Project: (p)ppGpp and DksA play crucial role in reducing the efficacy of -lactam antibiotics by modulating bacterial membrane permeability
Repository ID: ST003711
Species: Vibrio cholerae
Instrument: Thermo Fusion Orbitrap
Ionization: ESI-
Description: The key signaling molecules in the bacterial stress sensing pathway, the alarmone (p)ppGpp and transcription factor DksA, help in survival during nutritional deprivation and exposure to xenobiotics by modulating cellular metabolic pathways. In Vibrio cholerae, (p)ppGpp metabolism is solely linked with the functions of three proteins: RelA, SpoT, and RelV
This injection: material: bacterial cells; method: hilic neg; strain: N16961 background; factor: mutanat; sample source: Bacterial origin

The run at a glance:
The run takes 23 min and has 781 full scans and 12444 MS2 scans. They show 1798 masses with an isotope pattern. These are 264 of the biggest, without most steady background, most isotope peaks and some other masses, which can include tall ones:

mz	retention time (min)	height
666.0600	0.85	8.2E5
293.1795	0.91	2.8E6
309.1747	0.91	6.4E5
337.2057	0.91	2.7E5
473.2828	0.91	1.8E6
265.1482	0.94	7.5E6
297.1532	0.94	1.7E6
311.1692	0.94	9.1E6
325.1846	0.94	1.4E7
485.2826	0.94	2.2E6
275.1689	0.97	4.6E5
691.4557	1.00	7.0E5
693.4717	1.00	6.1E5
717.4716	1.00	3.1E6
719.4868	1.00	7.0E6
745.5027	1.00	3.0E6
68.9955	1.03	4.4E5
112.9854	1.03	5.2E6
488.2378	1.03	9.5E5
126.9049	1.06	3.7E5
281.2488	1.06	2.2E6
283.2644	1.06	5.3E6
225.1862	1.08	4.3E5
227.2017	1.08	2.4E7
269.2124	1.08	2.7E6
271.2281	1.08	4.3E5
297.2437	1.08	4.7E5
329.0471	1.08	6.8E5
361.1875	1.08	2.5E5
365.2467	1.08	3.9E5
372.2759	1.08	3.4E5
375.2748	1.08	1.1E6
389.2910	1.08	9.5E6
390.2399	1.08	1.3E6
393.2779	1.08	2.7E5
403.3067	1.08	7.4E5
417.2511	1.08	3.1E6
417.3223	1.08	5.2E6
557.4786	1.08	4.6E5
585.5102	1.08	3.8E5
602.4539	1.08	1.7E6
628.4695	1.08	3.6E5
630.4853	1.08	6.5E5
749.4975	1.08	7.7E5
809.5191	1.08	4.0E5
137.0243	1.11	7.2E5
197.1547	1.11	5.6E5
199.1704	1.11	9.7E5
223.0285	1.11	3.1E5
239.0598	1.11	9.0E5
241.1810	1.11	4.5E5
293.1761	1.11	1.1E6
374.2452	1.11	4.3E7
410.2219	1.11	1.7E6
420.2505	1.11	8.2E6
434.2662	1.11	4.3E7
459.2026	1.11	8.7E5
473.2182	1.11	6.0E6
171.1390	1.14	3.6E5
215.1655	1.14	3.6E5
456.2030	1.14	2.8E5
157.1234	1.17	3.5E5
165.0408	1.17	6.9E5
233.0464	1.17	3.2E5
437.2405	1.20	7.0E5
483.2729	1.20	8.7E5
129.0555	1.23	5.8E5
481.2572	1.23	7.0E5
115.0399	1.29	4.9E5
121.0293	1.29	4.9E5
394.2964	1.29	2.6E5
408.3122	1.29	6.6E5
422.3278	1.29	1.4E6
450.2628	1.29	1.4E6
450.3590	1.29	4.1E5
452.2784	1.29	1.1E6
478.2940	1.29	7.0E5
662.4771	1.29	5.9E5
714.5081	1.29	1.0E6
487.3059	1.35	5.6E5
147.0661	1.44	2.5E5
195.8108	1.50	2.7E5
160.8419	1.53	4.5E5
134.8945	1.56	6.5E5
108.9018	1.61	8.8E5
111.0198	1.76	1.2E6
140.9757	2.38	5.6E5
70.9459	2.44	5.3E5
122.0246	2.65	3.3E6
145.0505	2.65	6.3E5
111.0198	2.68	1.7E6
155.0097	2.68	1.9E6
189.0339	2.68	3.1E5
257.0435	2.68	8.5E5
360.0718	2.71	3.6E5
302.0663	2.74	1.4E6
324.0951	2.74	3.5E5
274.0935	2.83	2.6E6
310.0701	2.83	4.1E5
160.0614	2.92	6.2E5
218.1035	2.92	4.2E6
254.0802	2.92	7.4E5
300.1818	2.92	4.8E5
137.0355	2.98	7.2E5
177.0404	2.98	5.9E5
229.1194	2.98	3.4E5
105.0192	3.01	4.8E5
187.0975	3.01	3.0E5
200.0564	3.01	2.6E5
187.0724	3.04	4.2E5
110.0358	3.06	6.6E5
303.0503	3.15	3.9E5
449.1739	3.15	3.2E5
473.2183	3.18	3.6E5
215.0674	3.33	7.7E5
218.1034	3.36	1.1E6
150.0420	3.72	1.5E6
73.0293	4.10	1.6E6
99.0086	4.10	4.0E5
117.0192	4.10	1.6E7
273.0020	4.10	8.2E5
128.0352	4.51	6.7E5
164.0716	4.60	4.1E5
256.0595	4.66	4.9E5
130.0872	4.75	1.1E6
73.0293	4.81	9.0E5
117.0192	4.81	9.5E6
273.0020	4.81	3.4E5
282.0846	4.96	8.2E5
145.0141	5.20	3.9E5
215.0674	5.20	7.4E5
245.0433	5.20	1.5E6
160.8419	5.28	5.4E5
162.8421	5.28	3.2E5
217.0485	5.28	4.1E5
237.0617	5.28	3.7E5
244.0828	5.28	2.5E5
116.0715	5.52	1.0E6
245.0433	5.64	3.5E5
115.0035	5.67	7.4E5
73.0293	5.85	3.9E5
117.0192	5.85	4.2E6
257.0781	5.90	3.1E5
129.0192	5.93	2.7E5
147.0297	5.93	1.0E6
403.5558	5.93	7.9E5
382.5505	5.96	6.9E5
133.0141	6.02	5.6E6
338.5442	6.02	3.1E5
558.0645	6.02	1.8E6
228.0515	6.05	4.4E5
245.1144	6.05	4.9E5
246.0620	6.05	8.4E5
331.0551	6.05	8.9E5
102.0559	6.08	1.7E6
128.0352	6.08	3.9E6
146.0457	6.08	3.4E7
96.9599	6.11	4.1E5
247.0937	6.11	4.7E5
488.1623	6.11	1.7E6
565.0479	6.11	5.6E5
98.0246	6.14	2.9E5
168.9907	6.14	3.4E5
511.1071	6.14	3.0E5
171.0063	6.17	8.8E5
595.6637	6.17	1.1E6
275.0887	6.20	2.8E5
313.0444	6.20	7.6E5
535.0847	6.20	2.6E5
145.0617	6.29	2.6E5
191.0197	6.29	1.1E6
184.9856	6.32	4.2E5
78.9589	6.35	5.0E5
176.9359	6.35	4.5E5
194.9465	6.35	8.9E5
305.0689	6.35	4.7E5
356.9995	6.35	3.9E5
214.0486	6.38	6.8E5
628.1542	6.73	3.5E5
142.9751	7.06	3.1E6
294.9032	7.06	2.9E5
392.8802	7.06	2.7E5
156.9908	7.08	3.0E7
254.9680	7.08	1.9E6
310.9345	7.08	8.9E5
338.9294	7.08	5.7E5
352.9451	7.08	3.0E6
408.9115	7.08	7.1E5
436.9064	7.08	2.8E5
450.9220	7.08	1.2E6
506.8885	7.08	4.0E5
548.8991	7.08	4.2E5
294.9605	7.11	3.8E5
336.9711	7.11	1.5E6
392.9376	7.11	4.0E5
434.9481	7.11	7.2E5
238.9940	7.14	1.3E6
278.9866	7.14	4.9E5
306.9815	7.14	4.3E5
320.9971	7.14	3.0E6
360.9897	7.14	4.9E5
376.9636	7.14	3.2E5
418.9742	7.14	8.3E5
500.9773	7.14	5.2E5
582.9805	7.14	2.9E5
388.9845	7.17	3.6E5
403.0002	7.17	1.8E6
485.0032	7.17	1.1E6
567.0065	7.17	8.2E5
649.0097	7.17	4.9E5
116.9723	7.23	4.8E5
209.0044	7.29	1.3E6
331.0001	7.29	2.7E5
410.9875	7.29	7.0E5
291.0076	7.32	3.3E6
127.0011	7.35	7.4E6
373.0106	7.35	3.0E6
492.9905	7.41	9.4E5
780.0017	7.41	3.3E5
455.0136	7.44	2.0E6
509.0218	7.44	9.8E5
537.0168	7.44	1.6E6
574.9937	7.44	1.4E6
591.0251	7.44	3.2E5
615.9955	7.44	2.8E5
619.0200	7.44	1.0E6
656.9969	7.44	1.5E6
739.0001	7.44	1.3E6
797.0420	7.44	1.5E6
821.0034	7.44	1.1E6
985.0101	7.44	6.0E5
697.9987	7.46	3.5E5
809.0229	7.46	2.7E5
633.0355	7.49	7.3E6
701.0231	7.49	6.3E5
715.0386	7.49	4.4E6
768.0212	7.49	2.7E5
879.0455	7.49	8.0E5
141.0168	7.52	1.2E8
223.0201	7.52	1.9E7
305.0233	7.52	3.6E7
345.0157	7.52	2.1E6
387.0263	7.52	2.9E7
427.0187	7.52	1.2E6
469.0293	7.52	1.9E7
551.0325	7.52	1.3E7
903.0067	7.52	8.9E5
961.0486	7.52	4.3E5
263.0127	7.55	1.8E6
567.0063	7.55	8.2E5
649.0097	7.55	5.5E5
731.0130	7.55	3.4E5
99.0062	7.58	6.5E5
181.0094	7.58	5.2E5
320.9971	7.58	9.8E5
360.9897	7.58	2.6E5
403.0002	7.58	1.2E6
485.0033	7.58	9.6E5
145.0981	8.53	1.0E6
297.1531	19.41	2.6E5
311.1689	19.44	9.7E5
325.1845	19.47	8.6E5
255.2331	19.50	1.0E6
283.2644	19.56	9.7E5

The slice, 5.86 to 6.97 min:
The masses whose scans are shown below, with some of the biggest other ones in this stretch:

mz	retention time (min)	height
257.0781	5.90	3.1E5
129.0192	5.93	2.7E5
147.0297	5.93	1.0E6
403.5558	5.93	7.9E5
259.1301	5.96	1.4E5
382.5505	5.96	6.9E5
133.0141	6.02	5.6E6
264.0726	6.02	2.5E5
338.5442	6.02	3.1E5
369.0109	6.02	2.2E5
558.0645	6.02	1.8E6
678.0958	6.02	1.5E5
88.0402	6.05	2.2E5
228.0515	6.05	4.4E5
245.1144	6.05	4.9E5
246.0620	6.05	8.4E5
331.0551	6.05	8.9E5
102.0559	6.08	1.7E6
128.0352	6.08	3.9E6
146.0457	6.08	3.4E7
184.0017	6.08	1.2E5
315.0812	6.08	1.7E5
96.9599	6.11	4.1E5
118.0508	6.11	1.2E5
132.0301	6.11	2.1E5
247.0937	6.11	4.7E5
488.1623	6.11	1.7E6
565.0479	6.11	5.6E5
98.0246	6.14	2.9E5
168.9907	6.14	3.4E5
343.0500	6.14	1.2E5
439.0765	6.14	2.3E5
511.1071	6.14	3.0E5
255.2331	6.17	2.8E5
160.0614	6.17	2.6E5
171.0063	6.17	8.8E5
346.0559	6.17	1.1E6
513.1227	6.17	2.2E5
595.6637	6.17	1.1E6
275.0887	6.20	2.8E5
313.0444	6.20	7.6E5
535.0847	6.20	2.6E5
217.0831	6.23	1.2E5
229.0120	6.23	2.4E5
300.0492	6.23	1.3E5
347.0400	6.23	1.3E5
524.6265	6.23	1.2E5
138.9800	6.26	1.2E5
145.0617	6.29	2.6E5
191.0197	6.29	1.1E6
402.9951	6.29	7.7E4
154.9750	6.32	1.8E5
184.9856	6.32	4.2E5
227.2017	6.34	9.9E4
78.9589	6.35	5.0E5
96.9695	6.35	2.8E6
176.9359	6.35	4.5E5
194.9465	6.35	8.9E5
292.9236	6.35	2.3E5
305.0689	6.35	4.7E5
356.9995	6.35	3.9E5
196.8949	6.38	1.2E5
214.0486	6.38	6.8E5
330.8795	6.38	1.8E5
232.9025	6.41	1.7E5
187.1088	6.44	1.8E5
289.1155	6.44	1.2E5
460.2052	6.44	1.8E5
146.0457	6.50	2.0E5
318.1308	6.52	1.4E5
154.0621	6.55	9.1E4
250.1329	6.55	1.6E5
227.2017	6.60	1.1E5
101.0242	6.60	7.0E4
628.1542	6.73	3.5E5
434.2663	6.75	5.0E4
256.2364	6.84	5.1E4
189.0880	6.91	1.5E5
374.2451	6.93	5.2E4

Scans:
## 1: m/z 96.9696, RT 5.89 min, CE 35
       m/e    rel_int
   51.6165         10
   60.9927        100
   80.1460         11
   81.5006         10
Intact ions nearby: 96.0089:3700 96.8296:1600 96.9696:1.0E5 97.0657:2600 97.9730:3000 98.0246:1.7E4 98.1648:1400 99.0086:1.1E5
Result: Best ion formula, uncertain: CH2ClO3-. This scan alone may not settle the call. Estimated probability 0.88.
Possible structures (probability):
20% Carbonic acid, O=C(O)O as [M+Cl]-
9% chloromethanetriol, OC(O)(O)Cl as [M-H]-
71% none of these
Peaks:
m/z 60.9927 CHO3-

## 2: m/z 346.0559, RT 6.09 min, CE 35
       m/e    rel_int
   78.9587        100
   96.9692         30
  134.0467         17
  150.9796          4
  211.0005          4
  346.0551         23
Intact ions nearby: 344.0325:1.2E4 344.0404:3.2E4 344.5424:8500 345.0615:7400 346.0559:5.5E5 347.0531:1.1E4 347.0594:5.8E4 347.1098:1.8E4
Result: Putatively adenosine 5'-monophosphate (C10H14N5O7P, [M-H]-): Nc1ncnc2c1ncn2C1OC(COP(=O)(O)O)C(O)C1O Ambiguous: 3'-AMP (Nc1ncnc2c1ncn2C1OC(CO)C(OP(=O)(O)O)C1O) fits too.
Peaks:
m/z 346.0551 C10H13N5O7P- (precursor)
m/z 211.0005 C5H8O7P-
m/z 150.9796 C3H4O5P-
m/z 134.0467 C5H4N5-
m/z 96.9692 H2O4P-
m/z 78.9587 O3P-

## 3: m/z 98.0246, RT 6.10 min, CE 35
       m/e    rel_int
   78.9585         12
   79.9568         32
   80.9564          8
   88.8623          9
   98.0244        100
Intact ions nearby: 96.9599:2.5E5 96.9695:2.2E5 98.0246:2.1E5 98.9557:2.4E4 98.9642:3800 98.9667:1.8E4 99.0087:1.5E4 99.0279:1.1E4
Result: Composition C4H4NO2-; not identified further. Possibly formed in the source.

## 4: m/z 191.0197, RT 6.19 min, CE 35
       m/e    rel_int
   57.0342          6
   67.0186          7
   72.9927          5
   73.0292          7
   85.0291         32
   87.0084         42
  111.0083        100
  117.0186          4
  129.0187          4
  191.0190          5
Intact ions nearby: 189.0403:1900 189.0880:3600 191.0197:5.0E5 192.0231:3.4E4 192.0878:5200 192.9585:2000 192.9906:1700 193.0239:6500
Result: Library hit: Citric acid; C6H8O7; [M-H]-; O=C(O)CC(O)(CC(=O)O)C(=O)O.
Peaks:
m/z 191.0190 C6H7O7- (precursor)
m/z 129.0187 C5H5O4-
m/z 111.0083 C5H3O3-
m/z 87.0084 C3H3O3-
m/z 85.0291 C4H5O2-
m/z 67.0186 C4H3O-
m/z 57.0342 C3H5O-

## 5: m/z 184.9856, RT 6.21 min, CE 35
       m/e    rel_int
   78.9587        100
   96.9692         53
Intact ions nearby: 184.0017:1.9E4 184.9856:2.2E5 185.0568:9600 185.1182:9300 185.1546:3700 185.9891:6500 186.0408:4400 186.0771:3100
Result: Composition C3H6O7P-; not identified further. Estimated probability 1.00.
Peaks:
m/z 96.9692 H2O4P-
m/z 78.9587 O3P-

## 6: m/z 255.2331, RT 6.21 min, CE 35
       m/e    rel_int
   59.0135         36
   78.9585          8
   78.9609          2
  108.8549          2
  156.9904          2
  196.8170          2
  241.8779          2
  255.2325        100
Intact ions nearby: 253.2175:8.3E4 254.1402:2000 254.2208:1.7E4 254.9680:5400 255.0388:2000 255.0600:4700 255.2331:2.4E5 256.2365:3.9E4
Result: C16H31O2-; most likely C16H32O2 as [M-H]-. No structure assigned. Estimated probability 0.94.
Possible structures for C16H32O2 [M-H]- (probability):
44% Palmitic acid, CCCCCCCCCCCCCCCC(=O)O
5% Tetradecyl acetate, CCCCCCCCCCCCCCOC(C)=O
4% 3,13-dimethyltetradecanoic acid, CC(C)CCCCCCCCCC(C)CC(=O)O
47% none of these
Peaks:
m/z 255.2325 C16H31O2- (precursor)
m/z 59.0135 C2H3O2-

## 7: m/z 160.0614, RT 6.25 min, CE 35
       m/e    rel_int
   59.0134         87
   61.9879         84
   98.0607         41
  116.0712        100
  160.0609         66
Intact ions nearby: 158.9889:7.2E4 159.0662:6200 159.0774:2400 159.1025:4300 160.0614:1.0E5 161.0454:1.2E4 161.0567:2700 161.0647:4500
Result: Composition C6H10NO4-; not identified further. Estimated probability 1.00.
Peaks:
m/z 160.0609 C6H10NO4- (precursor)
m/z 116.0712 C5H10NO2-
m/z 98.0607 C5H8NO-
m/z 59.0134 C2H3O2-

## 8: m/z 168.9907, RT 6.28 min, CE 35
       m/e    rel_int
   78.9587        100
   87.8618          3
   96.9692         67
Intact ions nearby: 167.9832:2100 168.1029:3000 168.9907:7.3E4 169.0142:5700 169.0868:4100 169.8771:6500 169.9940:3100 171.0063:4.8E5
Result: C3H6O6P-; most likely C3H7O6P as [M-H]-. No structure assigned. Estimated probability 0.99.
Possible structures for C3H7O6P [M-H]- (probability):
45% Dihydroxyacetone phosphate, O=C(CO)COP(=O)(O)O
21% Glyceraldehyde 3-phosphate, O=CC(O)COP(=O)(O)O
6% 2-phosphonooxypropanoic acid, CC(OP(=O)(O)O)C(=O)O
28% none of these
Peaks:
m/z 96.9692 H2O4P-
m/z 78.9587 O3P-

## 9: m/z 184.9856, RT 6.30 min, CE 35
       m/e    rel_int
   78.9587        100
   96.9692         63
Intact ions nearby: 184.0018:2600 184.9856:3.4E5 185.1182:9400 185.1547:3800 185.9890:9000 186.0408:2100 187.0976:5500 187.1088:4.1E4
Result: Composition C3H6O7P-; not identified further. Estimated probability 1.00.
Peaks:
m/z 96.9692 H2O4P-
m/z 78.9587 O3P-

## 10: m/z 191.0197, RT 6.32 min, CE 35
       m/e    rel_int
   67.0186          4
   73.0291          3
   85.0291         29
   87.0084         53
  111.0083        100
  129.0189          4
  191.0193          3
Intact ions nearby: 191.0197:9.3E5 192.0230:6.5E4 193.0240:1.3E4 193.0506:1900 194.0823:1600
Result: [M-H]-, C6H8O7, O=C(O)CC(O)(CC(=O)O)C(=O)O, Citric acid [level 2].
Peaks:
m/z 191.0193 C6H7O7- (precursor)
m/z 129.0189 C5H5O4-
m/z 111.0083 C5H3O3-
m/z 87.0084 C3H3O3-
m/z 85.0291 C4H5O2-
m/z 67.0186 C4H3O-

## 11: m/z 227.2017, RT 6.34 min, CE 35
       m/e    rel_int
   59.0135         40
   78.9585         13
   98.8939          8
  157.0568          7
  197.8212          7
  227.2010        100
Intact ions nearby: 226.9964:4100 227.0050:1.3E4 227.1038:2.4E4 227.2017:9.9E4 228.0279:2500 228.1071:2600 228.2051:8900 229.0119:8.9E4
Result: Composition C14H27O2-; not identified further. Estimated probability 1.00.
Peaks:
m/z 227.2010 C14H27O2- (precursor)
m/z 59.0135 C2H3O2-

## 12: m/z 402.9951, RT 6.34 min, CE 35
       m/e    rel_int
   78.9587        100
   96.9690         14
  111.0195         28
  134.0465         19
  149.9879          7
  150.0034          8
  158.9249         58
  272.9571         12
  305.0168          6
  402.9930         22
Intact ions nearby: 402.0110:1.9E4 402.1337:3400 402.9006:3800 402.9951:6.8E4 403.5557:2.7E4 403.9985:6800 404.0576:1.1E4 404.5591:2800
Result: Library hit: Uridine 5'-diphosphate; C9H14N2O12P2; [M-H]-; O=c1ccn(C2OC(COP(=O)(O)OP(=O)(O)O)C(O)C2O)c(=O)[nH]1.
Peaks:
m/z 402.9930 C9H13N2O12P2- (precursor)
m/z 305.0168 C9H10N2O8P-
m/z 111.0195 C4H3N2O2-
m/z 96.9690 H2O4P- dihydrogen phosphate
m/z 78.9587 O3P- metaphosphate

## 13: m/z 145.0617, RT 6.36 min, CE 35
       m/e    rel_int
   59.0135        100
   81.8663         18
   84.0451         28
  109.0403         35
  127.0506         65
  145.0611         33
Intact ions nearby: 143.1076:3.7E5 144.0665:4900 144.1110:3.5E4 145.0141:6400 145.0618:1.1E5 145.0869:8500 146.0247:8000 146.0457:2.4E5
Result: C5H9N2O3-; most likely C5H10N2O3 as [M-H]-. No structure assigned. Estimated probability 0.96.
Possible structures for C5H10N2O3 [M-H]- (probability):
14% Glutamine, NC(=O)CCC(N)C(=O)O
86% none of these
Peaks:
m/z 145.0611 C5H9N2O3- (precursor)
m/z 127.0506 C5H7N2O2-
m/z 109.0403 C5H5N2O-
m/z 84.0451 C4H6NO-
m/z 59.0135 C2H3O2-

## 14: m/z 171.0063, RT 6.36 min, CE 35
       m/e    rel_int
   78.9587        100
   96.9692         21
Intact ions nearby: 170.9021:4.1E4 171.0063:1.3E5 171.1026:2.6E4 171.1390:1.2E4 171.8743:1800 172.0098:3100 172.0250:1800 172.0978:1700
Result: Composition C3H8O6P-; not identified further. Estimated probability 1.00.
Peaks:
m/z 96.9692 H2O4P-
m/z 78.9587 O3P-

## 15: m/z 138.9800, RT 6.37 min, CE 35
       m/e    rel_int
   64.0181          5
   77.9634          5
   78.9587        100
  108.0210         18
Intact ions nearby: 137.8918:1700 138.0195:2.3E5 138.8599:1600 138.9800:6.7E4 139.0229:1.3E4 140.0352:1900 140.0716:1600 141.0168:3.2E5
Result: Composition C2H4O5P-; not identified further. Estimated probability 1.00.
Peaks:
m/z 78.9587 O3P-

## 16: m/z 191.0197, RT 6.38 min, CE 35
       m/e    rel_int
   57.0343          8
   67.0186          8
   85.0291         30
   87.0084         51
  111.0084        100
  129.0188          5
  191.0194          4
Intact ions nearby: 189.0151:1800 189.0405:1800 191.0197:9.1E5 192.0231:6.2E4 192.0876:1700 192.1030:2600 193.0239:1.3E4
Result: Neutral formula C6H8O7 ([M-H]-); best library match Citric acid, SMILES O=C(O)CC(O)(CC(=O)O)C(=O)O.
Peaks:
m/z 191.0194 C6H7O7- (precursor)
m/z 129.0188 C5H5O4-
m/z 111.0084 C5H3O3-
m/z 87.0084 C3H3O3-
m/z 85.0291 C4H5O2-
m/z 67.0186 C4H3O-
m/z 57.0343 C3H5O-

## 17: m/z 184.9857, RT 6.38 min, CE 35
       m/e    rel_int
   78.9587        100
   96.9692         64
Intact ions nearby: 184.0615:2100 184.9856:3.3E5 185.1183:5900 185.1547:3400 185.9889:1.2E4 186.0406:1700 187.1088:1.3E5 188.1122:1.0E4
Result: Composition C3H6O7P-; not identified further. Estimated probability 1.00.
Peaks:
m/z 96.9692 H2O4P-
m/z 78.9587 O3P-

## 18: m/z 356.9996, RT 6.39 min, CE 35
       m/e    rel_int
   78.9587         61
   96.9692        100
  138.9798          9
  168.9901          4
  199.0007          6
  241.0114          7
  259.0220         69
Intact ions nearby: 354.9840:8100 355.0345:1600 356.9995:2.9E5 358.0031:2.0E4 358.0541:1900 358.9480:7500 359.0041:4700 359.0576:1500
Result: Composition C6H15O13P2-; not identified further. Estimated probability 0.99.
Peaks:
m/z 259.0220 C6H12O9P-
m/z 199.0007 C4H8O7P-
m/z 168.9901 C3H6O6P-
m/z 138.9798 C2H4O5P-
m/z 96.9692 H2O4P-
m/z 78.9587 O3P-

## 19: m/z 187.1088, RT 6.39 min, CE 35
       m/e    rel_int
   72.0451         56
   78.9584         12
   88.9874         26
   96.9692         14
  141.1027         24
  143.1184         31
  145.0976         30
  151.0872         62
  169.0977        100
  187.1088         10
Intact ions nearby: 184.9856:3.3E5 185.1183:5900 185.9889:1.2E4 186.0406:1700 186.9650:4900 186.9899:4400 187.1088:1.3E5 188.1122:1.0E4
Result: Composition C8H15N2O3-; not identified further. Estimated probability 1.00.
Peaks:
m/z 187.1088 C8H15N2O3- (precursor)
m/z 169.0977 C8H13N2O2-
m/z 151.0872 C8H11N2O-
m/z 145.0976 C6H13N2O2-
m/z 143.1184 C7H15N2O-
m/z 141.1027 C7H13N2O-
m/z 72.0451 C3H6NO-

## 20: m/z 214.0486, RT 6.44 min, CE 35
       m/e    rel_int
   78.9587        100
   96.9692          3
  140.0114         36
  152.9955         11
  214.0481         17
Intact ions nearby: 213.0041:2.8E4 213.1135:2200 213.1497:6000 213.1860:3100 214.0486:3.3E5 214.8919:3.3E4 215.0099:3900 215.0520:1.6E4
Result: Composition C5H13NO6P-; not identified further. Estimated probability 1.00.
Peaks:
m/z 214.0481 C5H13NO6P- (precursor)
m/z 152.9955 C3H6O5P-
m/z 140.0114 C2H7NO4P-
m/z 78.9587 O3P-

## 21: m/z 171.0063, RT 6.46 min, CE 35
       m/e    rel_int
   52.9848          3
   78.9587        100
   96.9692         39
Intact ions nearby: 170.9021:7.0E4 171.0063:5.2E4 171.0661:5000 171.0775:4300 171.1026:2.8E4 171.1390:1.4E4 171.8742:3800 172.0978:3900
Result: Composition C3H8O6P-; not identified further. Estimated probability 1.00.
Peaks:
m/z 96.9692 H2O4P-
m/z 78.9587 O3P-

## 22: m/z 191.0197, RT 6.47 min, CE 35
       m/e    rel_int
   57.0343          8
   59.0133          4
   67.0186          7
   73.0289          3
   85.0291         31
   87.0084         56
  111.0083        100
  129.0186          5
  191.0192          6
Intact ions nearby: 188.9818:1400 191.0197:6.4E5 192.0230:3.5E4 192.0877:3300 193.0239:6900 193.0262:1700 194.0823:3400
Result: C6H8O7, seen as [M-H]-. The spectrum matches Citric acid, O=C(O)CC(O)(CC(=O)O)C(=O)O (MSI level 2).
Peaks:
m/z 191.0192 C6H7O7- (precursor)
m/z 129.0186 C5H5O4-
m/z 111.0083 C5H3O3-
m/z 87.0084 C3H3O3-
m/z 85.0291 C4H5O2-
m/z 67.0186 C4H3O-
m/z 59.0133 C2H3O2- acetate or sugar cross-ring ion
m/z 57.0343 C3H5O-

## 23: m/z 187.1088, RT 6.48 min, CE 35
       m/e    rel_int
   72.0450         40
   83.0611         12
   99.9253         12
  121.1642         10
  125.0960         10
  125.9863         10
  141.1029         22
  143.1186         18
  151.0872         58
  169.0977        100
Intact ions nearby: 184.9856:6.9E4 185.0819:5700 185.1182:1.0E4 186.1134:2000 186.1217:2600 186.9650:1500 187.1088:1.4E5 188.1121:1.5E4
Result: Composition C8H15N2O3-; not identified further. Estimated probability 1.00.
Peaks:
m/z 169.0977 C8H13N2O2-
m/z 151.0872 C8H11N2O-
m/z 143.1186 C7H15N2O-
m/z 141.1029 C7H13N2O-
m/z 83.0611 C4H7N2-
m/z 72.0450 C3H6NO-

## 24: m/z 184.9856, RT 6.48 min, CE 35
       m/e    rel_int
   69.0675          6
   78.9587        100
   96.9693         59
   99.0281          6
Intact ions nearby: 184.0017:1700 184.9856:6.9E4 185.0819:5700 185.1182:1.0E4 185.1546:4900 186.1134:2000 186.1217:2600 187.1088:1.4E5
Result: Composition C3H6O7P-; not identified further. Estimated probability 1.00.
Peaks:
m/z 96.9693 H2O4P-
m/z 78.9587 O3P-

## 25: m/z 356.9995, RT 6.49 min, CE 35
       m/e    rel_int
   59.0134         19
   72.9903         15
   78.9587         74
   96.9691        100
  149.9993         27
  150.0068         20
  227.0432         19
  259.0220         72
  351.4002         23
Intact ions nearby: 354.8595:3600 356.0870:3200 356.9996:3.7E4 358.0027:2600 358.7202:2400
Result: Composition C6H15O13P2-; not identified further. Estimated probability 0.99.
Peaks:
m/z 259.0220 C6H12O9P-
m/z 96.9691 H2O4P-
m/z 78.9587 O3P-
m/z 59.0134 C2H3O2-

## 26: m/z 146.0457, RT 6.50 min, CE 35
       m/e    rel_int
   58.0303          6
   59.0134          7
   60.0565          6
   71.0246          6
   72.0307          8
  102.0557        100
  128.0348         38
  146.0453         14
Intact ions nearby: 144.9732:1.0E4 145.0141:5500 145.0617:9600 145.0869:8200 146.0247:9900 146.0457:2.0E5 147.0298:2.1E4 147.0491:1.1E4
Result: C5H9NO4, seen as [M-H]-; assigned to glutamic acid, NC(CCC(=O)O)C(=O)O. Estimated probability 0.94.
Possible structures for C5H9NO4 [M-H]- (probability):
94% glutamic acid, NC(CCC(=O)O)C(=O)O
6% none of these
Peaks:
m/z 146.0453 C5H8NO4- (precursor)
m/z 128.0348 C5H6NO3-
m/z 102.0557 C4H8NO2-
m/z 59.0134 C2H3O2- acetate or sugar cross-ring ion
m/z 58.0303 C2H4NO-

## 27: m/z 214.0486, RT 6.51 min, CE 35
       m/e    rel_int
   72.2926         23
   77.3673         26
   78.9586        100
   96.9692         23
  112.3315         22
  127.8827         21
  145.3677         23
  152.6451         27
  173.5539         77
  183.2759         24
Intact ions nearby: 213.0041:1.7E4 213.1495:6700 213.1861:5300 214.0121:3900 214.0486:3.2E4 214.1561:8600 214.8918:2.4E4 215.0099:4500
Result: C5H13NO6P-; most likely C5H14NO6P as [M-H]-. No structure assigned. Some main peaks are unassigned, so the spectrum may be mixed.

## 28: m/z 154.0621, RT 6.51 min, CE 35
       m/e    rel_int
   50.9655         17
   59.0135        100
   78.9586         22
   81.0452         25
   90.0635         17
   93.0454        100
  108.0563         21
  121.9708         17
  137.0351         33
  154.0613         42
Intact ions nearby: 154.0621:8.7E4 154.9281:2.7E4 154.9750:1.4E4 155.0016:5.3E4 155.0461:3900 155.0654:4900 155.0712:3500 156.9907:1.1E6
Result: Composition C6H8N3O2-; not identified further. Estimated probability 1.00.
Peaks:
m/z 154.0613 C6H8N3O2- (precursor)
m/z 137.0351 C6H5N2O2-
m/z 108.0563 C5H6N3-
m/z 93.0454 C5H5N2-
m/z 81.0452 C4H5N2-
m/z 59.0135 C2H3O2-

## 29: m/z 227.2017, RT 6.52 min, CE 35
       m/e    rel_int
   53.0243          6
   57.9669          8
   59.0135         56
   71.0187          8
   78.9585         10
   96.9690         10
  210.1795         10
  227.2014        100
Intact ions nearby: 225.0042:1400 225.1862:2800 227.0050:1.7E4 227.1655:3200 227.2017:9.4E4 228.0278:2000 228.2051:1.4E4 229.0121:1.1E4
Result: Composition C14H27O2-; not identified further. Estimated probability 1.00.
Peaks:
m/z 227.2014 C14H27O2- (precursor)
m/z 59.0135 C2H3O2-

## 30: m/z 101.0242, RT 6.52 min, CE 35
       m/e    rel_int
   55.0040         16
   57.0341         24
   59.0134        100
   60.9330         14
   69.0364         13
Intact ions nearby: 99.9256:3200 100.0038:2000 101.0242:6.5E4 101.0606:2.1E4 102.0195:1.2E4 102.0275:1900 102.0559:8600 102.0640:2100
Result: Composition C4H5O3-; not identified further. Estimated probability 0.95.
Peaks:
m/z 59.0134 C2H3O2-
m/z 57.0341 C3H5O-

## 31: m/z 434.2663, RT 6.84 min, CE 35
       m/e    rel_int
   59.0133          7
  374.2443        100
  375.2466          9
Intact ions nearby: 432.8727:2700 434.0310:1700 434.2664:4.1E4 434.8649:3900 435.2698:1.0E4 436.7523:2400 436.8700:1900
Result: C23H36N3O5-; most likely C21H33N3O3 as [M+CH3COO]-. No structure assigned. Estimated probability 0.78. Likely class: Benzene and substituted derivatives.
Possible structures for C21H33N3O3 [M+CH3COO]- (probability):
31% CC(C)(C)C(=O)Nc1cc(NC(=O)C(C)(C)C)cc(NC(=O)C(C)(C)C)c1
4% N-[3,5-bis(3-methylbutanoylamino)phenyl]-3-methylbutanamide, CC(C)CC(=O)Nc1cc(NC(=O)CC(C)C)cc(NC(=O)CC(C)C)c1
65% none of these
Peaks:
m/z 374.2443 C21H32N3O3-
m/z 59.0133 C2H3O2-

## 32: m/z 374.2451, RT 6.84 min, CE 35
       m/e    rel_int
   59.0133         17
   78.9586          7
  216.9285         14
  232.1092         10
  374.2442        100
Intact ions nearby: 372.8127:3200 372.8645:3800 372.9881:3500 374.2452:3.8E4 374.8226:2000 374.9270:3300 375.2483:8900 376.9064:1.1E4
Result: C21H32N3O3-; most likely C21H33N3O3 as [M-H]-. No structure assigned. Another ion of the same compound would help confirm this. Estimated probability 0.72.
Peaks:
m/z 374.2442 C21H32N3O3- (precursor)
m/z 59.0133 C2H3O2-

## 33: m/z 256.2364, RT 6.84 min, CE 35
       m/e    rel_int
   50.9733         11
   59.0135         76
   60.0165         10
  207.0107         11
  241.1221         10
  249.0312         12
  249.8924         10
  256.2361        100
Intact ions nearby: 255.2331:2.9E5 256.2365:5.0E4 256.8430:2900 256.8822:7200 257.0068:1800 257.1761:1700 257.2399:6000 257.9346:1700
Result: C16H31O2-; most likely C16H32O2 as [M-H]-. No structure assigned. The selected precursor is its M+1 isotope peak. Estimated probability 0.74.

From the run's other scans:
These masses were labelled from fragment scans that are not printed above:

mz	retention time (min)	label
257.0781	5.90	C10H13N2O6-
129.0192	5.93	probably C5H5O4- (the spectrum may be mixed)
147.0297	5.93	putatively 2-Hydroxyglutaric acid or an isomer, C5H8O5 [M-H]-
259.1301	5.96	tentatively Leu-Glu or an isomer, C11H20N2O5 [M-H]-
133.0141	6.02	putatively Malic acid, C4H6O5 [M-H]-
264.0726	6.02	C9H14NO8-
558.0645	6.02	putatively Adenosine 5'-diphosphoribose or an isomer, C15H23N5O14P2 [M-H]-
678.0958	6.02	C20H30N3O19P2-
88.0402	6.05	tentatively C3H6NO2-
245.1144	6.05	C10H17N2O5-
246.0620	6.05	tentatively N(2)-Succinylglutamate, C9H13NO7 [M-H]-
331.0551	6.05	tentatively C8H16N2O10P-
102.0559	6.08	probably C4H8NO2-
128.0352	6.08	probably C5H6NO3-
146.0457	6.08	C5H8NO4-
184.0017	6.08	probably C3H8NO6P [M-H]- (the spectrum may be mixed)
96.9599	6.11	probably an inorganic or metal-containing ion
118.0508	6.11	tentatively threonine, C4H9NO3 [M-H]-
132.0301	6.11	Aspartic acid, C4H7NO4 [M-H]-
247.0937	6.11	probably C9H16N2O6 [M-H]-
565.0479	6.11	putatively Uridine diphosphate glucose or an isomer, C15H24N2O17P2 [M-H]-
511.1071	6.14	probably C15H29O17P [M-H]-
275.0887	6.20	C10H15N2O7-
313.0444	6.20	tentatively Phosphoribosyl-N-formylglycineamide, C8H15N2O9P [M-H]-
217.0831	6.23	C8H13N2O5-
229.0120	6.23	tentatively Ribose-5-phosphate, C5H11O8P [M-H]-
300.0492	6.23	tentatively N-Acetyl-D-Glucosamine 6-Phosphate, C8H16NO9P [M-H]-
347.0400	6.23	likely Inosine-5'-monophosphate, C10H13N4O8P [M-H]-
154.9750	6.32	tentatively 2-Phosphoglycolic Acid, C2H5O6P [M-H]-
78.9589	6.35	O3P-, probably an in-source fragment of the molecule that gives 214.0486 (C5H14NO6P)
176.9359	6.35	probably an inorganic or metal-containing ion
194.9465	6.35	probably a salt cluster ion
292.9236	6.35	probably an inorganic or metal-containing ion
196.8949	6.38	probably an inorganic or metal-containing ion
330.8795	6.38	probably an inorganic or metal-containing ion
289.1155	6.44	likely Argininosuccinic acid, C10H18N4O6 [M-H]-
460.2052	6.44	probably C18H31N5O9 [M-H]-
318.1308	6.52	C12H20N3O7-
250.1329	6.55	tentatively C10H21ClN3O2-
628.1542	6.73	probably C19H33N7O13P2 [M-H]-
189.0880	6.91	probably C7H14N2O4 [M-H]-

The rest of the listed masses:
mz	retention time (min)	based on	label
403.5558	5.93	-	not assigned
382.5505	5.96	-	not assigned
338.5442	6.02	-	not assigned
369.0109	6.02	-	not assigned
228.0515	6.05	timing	probably [M-H-H2O]- of the molecule that gives 246.0620 (tentatively N(2)-Succinylglutamate)
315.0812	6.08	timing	probably [M-H+HCOONa]- of the molecule that gives 247.0937 (C9H16N2O6)
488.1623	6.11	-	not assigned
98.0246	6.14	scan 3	probably C4H4NO2-
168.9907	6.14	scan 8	probably C3H7O6P [M-H]-
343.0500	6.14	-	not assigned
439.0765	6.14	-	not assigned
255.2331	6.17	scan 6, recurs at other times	probably C16H32O2 [M-H]- (perhaps background, or a peak's tail)
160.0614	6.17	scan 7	C6H10NO4-
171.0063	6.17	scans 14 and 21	C3H8O6P-
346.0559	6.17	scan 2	putatively adenosine 5'-monophosphate or an isomer, C10H14N5O7P [M-H]-
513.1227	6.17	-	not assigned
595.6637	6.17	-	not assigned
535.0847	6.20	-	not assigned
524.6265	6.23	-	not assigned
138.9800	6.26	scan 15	C2H4O5P-
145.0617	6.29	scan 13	probably C5H10N2O3 [M-H]-
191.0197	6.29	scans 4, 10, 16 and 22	putatively Citric acid, C6H8O7 [M-H]-
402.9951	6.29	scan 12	putatively Uridine 5'-diphosphate, C9H14N2O12P2 [M-H]-
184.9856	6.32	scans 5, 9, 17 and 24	C3H6O7P-
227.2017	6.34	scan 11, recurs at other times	C14H27O2- (perhaps background, or a peak's tail)
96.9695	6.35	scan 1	tentatively CH2ClO3-
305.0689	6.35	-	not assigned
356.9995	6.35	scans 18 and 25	C6H15O13P2-
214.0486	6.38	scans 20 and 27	probably C5H14NO6P [M-H]- (the spectrum may be mixed)
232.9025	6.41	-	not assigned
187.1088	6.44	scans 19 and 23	C8H15N2O3-
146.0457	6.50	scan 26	glutamic acid, C5H9NO4 [M-H]-
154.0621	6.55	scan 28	C6H8N3O2-
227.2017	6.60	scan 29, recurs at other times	C14H27O2- (perhaps background, or a peak's tail)
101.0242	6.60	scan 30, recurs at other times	C4H5O3- (perhaps background, or a peak's tail)
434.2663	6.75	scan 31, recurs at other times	probably C21H33N3O3 [M+CH3COO]- (perhaps background, or a peak's tail)
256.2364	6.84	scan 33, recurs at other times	perhaps an isotope peak of C16H31O2- (perhaps background, or a peak's tail)
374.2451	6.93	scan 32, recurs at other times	probably C21H33N3O3 [M-H]- (perhaps background, or a peak's tail)

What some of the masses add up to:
- At 6.05 min, 2 masses probably come from one molecule, tentatively N(2)-Succinylglutamate (C9H13NO7): 246.0620 [M-H]- and 228.0515 [M-H-H2O]-.
- At 6.11 min, 2 masses probably come from one molecule, C9H16N2O6: 247.0937 [M-H]- and 315.0812 [M-H+HCOONa]-.
- At 6.38 min, 2 masses probably come from one molecule, C5H14NO6P: 214.0486 [M-H]- and 78.9589 fragment.